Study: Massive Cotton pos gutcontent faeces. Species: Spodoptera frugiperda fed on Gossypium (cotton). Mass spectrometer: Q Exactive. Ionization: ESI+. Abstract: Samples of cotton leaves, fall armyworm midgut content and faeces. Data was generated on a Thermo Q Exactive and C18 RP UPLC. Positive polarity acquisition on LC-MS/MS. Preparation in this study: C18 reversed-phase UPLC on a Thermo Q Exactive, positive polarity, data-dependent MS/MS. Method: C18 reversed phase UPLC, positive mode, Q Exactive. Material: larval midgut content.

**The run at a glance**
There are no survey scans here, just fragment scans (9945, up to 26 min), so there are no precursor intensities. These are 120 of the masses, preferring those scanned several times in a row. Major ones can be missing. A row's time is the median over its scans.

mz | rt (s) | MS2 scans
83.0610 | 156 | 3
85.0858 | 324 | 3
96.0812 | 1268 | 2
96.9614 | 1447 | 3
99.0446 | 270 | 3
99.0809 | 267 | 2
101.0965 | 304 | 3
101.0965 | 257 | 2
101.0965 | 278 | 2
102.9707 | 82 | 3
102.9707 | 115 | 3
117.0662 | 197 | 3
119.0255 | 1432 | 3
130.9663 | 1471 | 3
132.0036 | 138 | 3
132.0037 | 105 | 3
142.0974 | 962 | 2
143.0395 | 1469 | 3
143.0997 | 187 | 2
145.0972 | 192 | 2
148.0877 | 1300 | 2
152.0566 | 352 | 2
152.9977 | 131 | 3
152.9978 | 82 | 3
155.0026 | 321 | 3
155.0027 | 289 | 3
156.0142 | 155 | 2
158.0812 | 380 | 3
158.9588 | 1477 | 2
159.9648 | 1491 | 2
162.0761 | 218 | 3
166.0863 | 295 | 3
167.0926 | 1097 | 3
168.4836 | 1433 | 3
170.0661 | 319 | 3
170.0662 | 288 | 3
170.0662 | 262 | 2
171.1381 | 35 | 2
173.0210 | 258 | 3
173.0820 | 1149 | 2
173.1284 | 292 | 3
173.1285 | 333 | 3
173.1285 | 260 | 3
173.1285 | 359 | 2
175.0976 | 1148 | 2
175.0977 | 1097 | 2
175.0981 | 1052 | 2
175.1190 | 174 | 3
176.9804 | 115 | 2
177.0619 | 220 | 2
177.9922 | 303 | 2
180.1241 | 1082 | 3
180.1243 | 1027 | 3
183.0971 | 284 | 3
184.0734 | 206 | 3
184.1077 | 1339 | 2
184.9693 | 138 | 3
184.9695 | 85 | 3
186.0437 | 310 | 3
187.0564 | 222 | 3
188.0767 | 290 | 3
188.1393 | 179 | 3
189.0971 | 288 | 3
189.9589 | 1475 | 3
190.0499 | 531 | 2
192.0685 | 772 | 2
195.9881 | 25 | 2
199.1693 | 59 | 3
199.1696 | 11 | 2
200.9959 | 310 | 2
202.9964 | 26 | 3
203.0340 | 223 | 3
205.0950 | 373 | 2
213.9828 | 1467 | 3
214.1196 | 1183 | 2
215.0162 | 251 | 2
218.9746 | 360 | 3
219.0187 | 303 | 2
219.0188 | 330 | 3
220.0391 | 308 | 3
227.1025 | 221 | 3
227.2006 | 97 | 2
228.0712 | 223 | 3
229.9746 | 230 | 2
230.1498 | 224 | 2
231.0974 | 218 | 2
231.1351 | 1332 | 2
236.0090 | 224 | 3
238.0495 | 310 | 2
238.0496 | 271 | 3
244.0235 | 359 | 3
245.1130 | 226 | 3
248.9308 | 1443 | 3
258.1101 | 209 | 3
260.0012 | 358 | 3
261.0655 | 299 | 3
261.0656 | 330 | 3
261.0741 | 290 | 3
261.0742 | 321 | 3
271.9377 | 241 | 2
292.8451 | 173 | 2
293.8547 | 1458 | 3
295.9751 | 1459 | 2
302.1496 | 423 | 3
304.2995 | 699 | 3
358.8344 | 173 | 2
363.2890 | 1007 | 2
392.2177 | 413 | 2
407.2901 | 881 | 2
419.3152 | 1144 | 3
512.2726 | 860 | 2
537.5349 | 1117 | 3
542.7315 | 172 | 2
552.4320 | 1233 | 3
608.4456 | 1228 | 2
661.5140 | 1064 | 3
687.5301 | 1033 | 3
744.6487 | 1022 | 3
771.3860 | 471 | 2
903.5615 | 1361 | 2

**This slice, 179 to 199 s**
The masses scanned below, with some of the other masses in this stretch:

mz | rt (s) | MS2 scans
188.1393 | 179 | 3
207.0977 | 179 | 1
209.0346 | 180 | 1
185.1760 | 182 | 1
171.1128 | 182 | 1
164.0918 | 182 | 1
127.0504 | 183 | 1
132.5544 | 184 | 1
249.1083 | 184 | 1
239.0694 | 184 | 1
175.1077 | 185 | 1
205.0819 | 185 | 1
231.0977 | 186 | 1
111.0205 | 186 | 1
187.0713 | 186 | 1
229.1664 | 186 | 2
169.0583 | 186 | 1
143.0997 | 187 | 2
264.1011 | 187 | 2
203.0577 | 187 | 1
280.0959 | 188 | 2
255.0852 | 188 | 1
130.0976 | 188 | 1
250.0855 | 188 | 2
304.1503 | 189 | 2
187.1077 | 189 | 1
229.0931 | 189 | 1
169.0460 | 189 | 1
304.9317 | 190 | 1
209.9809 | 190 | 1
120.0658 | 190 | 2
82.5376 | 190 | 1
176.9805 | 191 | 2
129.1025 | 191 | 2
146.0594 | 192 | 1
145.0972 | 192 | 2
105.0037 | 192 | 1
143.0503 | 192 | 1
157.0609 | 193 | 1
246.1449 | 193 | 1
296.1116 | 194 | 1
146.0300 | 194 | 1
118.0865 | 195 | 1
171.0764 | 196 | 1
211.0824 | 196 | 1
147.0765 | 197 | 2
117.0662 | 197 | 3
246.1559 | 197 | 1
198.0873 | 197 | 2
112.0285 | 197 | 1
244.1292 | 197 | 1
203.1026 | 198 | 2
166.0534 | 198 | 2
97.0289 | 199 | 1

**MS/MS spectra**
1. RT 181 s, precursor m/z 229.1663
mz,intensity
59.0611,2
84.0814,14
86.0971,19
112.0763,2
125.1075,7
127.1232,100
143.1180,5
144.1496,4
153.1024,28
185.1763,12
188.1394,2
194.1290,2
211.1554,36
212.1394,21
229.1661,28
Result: Ion C10H21N4O2+, likely [M+H]+ of C10H20N4O2; structure open.
Assigned peaks: 84.0814 C5H10N+; 86.0971 C5H12N+; 125.1075 C7H13N2+; 127.1232 C7H15N2+; 143.1180 C7H15N2O+; 144.1496 C7H18N3+; 153.1024 C8H13N2O+; 185.1763 C9H21N4+; 211.1554 C10H19N4O+; 212.1394 C10H18N3O2+; 229.1661 C10H21N4O2+ precursor
Ranked candidates for C10H20N4O2 [M+H]+: CC(N)=NCCCCC(N=C(C)N)C(=O)O (in silico) 15%; not listed 85%

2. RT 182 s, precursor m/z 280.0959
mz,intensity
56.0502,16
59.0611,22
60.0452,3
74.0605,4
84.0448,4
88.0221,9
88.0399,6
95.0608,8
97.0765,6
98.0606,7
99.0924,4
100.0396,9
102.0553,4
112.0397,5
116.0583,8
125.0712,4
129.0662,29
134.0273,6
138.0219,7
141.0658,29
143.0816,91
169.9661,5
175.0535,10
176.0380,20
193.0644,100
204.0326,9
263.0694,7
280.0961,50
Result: Ion C9H18N3O5S+, likely [M+H]+ of C9H17N3O5S; structure open.
Assigned peaks: 56.0502 C3H6N+; 59.0611 C2H7N2+; 84.0448 C4H6NO+; 88.0221 C3H6NS+; 88.0399 C3H6NO2+; 95.0608 C5H7N2+; 97.0765 C5H9N2+; 98.0606 C5H8NO+; 99.0924 C5H11N2+; 100.0396 C4H6NO2+; 112.0397 C5H6NO2+; 129.0662 C5H9N2O2+; 134.0273 C4H8NO2S+; 138.0219 C3H8NO3S+; 141.0658 C6H9N2O2+; 143.0816 C6H11N2O2+; 175.0535 C6H11N2O2S+; 176.0380 C6H10NO3S+; 193.0644 C6H13N2O3S+; 204.0326 C7H10NO4S+; 263.0694 C9H15N2O5S+; 280.0961 C9H18N3O5S+ precursor

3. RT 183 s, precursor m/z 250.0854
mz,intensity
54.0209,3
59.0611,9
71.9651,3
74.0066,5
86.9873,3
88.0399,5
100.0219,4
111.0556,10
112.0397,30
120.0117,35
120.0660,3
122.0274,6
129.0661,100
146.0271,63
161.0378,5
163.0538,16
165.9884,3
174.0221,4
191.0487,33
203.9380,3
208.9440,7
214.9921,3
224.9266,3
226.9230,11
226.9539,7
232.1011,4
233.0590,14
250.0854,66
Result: Ion C8H16N3O4S+, likely [M+H]+ of C8H15N3O4S; structure open.
Assigned peaks: 59.0611 C2H7N2+; 74.0066 C2H4NS+; 88.0399 C3H6NO2+; 111.0556 C5H7N2O+; 112.0397 C5H6NO2+; 120.0117 C3H6NO2S+; 122.0274 C3H8NO2S+; 129.0661 C5H9N2O2+; 146.0271 C5H8NO2S+; 161.0378 C5H9N2O2S+; 163.0538 C5H11N2O2S+; 191.0487 C6H11N2O3S+; 233.0590 C8H13N2O4S+; 250.0854 C8H16N3O4S+ precursor
Ranked candidates for C8H15N3O4S [M+H]+: CC(N)=NC(CSCC(N)C(=O)O)C(=O)O (in silico) 19%; not listed 81%

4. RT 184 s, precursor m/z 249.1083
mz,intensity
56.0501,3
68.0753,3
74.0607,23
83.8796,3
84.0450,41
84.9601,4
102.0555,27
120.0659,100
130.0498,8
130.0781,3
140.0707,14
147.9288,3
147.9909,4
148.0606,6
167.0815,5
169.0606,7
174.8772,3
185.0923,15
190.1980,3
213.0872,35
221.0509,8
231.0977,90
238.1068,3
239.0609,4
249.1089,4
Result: Level 2: Glu-Thr | C9H16N2O6 | [M+H]+ | C(=O)(O)CCC(N)C(=O)NC(C(=O)O)C(C)O.
Assigned peaks: 56.0501 C3H6N+; 74.0607 C3H8NO+; 84.0450 C4H6NO+; 102.0555 C4H8NO2+ from *C(N)CCC(=O)O; 120.0659 C4H10NO3+ from *NC(C(=O)O)C(C)O; 130.0498 C5H8NO3+ from *C(=O)C(N)CCC(=O)O; 140.0707 C7H10NO2+; 167.0815 C8H11N2O2+; 169.0606 C7H9N2O3+; 185.0923 C8H13N2O3+; 213.0872 C9H13N2O4+; 231.0977 C9H15N2O5+; 249.1089 C9H17N2O6+ precursor

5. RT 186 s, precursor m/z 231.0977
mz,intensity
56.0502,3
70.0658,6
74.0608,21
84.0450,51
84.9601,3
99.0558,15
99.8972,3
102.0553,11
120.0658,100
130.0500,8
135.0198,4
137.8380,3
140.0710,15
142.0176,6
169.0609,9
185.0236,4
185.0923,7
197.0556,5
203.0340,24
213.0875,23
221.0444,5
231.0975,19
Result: Elutes with scan 4, and the two masses fit one molecule, C9H16N2O6, as [M+H]+ there and [M+H-H2O]+ here. The ion is then C9H15N2O5+.
Assigned peaks: 70.0658 C4H8N+; 74.0608 C3H8NO+; 84.0450 C4H6NO+; 99.0558 C4H7N2O+; 102.0553 C4H8NO2+; 120.0658 C4H10NO3+; 130.0500 C5H8NO3+; 140.0710 C7H10NO2+; 169.0609 C7H9N2O3+; 185.0923 C8H13N2O3+; 197.0556 C8H9N2O4+; 213.0875 C9H13N2O4+; 231.0975 C9H15N2O5+ precursor

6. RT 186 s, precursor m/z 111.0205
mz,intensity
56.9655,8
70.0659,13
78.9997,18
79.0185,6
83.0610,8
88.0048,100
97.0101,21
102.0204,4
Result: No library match. No formula scored well.

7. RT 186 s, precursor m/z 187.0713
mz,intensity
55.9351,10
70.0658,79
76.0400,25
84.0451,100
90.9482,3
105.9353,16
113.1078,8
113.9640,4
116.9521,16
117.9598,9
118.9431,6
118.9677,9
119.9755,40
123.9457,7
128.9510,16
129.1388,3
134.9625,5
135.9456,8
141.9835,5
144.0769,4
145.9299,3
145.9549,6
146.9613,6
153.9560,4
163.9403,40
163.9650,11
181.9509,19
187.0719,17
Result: The ion is C7H11N2O4+. Likely class: Carboxylic acids and derivatives.
Assigned peaks: 70.0658 C4H8N+; 76.0400 C2H6NO2+; 84.0451 C4H6NO+; 187.0719 C7H11N2O4+ precursor
Ranked candidates: NC(CCC(=O)O)C(=O)NCC(=O)O as [M+H-H2O]+ 7%; Pyroglutamylglycine, O=C(O)CNC(=O)C1CCC(O)=N1 as [M+H]+ 4%; not listed 89%

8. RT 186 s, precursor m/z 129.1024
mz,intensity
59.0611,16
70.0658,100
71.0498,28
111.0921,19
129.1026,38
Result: Ion C6H13N2O+, likely [M+H]+ of C6H12N2O; structure open.
Assigned peaks: 59.0611 C2H7N2+; 70.0658 C4H8N+; 71.0498 C4H7O+; 111.0921 C6H11N2+; 129.1026 C6H13N2O+ precursor

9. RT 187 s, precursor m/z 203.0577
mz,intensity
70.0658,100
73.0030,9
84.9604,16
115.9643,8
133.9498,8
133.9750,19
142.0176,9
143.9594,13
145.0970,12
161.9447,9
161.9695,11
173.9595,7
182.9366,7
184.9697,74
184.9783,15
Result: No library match. No formula scored well. Low-mass fragments fit 70.0658 C4H8N+. Commonly read as 70.0658 (proline immonium), though other structures fit.

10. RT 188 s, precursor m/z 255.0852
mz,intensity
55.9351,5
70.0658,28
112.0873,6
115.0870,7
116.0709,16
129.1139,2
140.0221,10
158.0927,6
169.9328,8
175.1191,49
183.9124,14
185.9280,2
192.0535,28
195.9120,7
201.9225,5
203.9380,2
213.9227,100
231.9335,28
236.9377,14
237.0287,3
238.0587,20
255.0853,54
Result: The ion is C6H16N4O5P+.

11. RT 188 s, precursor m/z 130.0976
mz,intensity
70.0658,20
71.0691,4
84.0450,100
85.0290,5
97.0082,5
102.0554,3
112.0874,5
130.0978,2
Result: The ion is C5H12N3O+.
Assigned peaks: 70.0658 C4H8N+; 84.0450 C4H6NO+; 112.0874 C5H10N3+; 130.0978 C5H12N3O+ precursor
Ranked candidates for C5H11N3O [M+H]+: 4-guanidinobutanal, N=C(N)NCCCC=O 24%; 2-hydroxypyrrolidine-1-carboximidamide, N=C(N)N1CCCC1O 4%; not listed 72%

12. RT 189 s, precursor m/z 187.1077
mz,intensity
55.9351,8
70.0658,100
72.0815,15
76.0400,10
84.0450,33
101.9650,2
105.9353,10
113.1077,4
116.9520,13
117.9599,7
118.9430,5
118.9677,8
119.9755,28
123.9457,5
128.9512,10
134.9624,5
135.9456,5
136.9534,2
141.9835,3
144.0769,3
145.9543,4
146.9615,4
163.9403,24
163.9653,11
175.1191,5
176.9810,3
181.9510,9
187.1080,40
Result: Best ion formula, uncertain: C8H15N2O3+.
Assigned peaks: 70.0658 C4H8N+; 72.0815 C4H10N+; 76.0400 C2H6NO2+; 84.0450 C4H6NO+; 113.1077 C6H13N2+; 187.1080 C8H15N2O3+ precursor

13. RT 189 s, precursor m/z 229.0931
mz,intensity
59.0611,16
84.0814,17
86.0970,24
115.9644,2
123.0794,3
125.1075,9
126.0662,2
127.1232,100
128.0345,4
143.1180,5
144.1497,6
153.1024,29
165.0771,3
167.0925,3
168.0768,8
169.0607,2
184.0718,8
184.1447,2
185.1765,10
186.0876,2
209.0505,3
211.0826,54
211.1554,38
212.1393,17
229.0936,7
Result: Best ion formula, uncertain: C8H13N4O4+. Another ion of the same compound would help confirm this.

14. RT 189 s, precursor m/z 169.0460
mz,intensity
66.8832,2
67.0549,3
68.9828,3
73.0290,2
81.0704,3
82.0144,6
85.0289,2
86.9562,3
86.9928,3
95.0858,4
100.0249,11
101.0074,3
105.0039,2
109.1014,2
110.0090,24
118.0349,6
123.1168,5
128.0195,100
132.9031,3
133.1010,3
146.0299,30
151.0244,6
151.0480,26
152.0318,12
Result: Reads as magnesium adduct ion (MgC5H9N2O3+).

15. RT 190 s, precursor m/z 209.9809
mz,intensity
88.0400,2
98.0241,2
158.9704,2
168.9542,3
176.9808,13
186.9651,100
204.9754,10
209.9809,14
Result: Reads as inorganic or metal-containing ion.

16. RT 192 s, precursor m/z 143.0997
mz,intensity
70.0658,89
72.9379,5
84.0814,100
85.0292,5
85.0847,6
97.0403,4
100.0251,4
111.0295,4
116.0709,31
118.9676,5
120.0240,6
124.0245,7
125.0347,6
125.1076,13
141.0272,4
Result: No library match. No formula scored well.

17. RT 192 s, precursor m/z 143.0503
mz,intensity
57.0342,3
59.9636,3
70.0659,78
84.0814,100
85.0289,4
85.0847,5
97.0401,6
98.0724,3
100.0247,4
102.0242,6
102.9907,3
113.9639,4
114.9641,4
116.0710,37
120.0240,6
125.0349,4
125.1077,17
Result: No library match. No formula scored well. Low-mass fragments fit 70.0659 C4H8N+. Commonly read as 70.0659 (proline immonium), though other structures fit.

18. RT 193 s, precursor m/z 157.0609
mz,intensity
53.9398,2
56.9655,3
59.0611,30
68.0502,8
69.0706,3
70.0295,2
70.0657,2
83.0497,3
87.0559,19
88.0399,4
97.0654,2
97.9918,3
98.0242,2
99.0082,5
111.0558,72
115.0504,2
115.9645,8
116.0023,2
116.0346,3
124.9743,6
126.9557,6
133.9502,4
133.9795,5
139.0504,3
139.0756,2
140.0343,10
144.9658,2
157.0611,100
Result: The ion is C6H9N2O3+.
Assigned peaks: 59.0611 C2H7N2+; 68.0502 C4H6N+; 69.0706 C5H9+; 83.0497 C5H7O+; 87.0559 C3H7N2O+; 88.0399 C3H6NO2+; 99.0082 C4H3O3+; 111.0558 C5H7N2O+; 116.0346 C4H6NO3+; 140.0343 C6H6NO3+; 157.0611 C6H9N2O3+ precursor

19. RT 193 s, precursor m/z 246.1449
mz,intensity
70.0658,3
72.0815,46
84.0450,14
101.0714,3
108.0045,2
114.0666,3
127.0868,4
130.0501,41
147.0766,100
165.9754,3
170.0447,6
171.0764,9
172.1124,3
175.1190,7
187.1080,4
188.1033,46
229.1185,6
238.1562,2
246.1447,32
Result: Ion C10H20N3O4+, likely [M+H]+ of C10H19N3O4; structure open.
Assigned peaks: 72.0815 C4H10N+; 84.0450 C4H6NO+; 130.0501 C5H8NO3+; 147.0766 C5H11N2O3+; 171.0764 C7H11N2O3+; 187.1080 C8H15N2O3+; 188.1033 C7H14N3O3+; 229.1185 C10H17N2O4+; 246.1447 C10H20N3O4+ precursor
Ranked candidates for C10H19N3O4 [M+H]+: H-Val-Gln-OH, CC(C)C(N)C(=O)NC(CCC(N)=O)C(=O)O 61%; not listed 39%

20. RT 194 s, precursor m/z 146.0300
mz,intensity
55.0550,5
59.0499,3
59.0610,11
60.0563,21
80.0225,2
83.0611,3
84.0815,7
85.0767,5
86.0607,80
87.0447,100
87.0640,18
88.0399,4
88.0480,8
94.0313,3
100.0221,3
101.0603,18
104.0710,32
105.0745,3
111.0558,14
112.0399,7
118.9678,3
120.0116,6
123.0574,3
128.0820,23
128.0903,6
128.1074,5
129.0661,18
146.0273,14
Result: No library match. No formula scored well.

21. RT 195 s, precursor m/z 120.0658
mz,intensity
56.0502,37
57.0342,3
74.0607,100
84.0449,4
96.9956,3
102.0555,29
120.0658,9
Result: The ion is C4H10NO3+. Likely class: Carboxylic acids and derivatives.
Assigned peaks: 56.0502 C3H6N+; 74.0607 C3H8NO+; 102.0555 C4H8NO2+; 120.0658 C4H10NO3+ precursor

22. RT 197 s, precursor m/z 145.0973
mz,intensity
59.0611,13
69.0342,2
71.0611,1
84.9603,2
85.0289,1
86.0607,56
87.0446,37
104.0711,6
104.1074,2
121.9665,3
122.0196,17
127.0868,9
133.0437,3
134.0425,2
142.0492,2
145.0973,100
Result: Ion C6H13N2O2+, likely [M+H]+ of C6H12N2O2; structure open.
Assigned peaks: 59.0611 C2H7N2+; 69.0342 C4H5O+; 86.0607 C4H8NO+; 87.0446 C4H7O2+; 104.0711 C4H10NO2+; 127.0868 C6H11N2O+; 145.0973 C6H13N2O2+ precursor
Ranked candidates for C6H12N2O2 [M+H]+: CC(N)=NCCCC(=O)O (in silico) 12%; not listed 88%

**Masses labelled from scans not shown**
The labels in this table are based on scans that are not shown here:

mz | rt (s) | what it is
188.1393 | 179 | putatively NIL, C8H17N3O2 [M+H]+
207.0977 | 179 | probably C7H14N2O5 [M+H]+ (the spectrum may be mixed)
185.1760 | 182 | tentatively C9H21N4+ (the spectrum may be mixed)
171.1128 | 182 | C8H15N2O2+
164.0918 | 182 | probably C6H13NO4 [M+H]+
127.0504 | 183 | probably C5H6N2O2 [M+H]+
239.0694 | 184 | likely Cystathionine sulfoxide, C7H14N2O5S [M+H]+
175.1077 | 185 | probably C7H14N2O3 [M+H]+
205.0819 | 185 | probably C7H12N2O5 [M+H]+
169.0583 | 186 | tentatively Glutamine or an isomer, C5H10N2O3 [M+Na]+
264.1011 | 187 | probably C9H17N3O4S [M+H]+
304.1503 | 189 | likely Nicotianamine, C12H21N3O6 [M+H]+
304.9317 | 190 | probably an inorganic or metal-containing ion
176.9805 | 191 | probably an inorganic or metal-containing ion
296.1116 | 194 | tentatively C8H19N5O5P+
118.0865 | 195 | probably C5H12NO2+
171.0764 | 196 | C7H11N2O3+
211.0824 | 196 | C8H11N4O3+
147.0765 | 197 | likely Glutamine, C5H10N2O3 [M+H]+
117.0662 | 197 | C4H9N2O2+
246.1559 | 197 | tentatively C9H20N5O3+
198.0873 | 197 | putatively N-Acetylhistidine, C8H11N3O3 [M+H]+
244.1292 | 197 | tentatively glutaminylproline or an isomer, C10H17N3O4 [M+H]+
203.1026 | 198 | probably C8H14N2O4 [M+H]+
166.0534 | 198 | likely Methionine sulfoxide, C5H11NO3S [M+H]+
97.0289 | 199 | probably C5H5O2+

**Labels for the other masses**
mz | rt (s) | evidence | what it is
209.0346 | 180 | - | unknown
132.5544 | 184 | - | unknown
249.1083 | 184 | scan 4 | putatively Glu-Thr, C9H16N2O6 [M+H]+
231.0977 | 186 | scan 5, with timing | probably [M+H-H2O]+ of the molecule that gives 249.1083 (putatively Glu-Thr)
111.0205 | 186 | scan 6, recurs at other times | unknown (perhaps background, or a peak's tail)
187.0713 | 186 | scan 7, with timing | probably [M+H-H2O]+ of the molecule that gives 205.0819 (C7H12N2O5)
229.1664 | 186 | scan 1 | probably C10H20N4O2 [M+H]+
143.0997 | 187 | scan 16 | unknown
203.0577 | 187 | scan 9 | unknown
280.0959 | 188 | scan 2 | probably C9H17N3O5S [M+H]+
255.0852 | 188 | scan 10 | probably C6H16N4O5P+
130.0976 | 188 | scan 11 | C5H12N3O+
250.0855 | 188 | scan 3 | probably C8H15N3O4S [M+H]+
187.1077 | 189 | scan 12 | tentatively C8H15N2O3+
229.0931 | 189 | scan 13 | tentatively C8H13N4O4+
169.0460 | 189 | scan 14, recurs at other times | probably a magnesium adduct ion (perhaps background, or a peak's tail)
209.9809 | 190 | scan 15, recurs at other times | probably an inorganic or metal-containing ion (perhaps background, or a peak's tail)
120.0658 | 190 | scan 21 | C4H10NO3+
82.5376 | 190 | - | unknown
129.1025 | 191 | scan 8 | probably C6H12N2O [M+H]+
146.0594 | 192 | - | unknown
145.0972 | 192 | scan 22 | probably C6H12N2O2 [M+H]+
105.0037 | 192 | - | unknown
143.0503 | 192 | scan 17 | unknown
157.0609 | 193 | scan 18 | C6H9N2O3+
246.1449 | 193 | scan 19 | probably C10H19N3O4 [M+H]+
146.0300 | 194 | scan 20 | unknown
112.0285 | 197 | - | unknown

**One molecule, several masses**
- At 184 s, 2 masses probably come from one molecule, putatively Glu-Thr (C9H16N2O6): 249.1083 [M+H]+ and 231.0977 [M+H-H2O]+.
- At 185 s, 2 masses probably come from one molecule, C7H12N2O5: 205.0819 [M+H]+ and 187.0713 [M+H-H2O]+.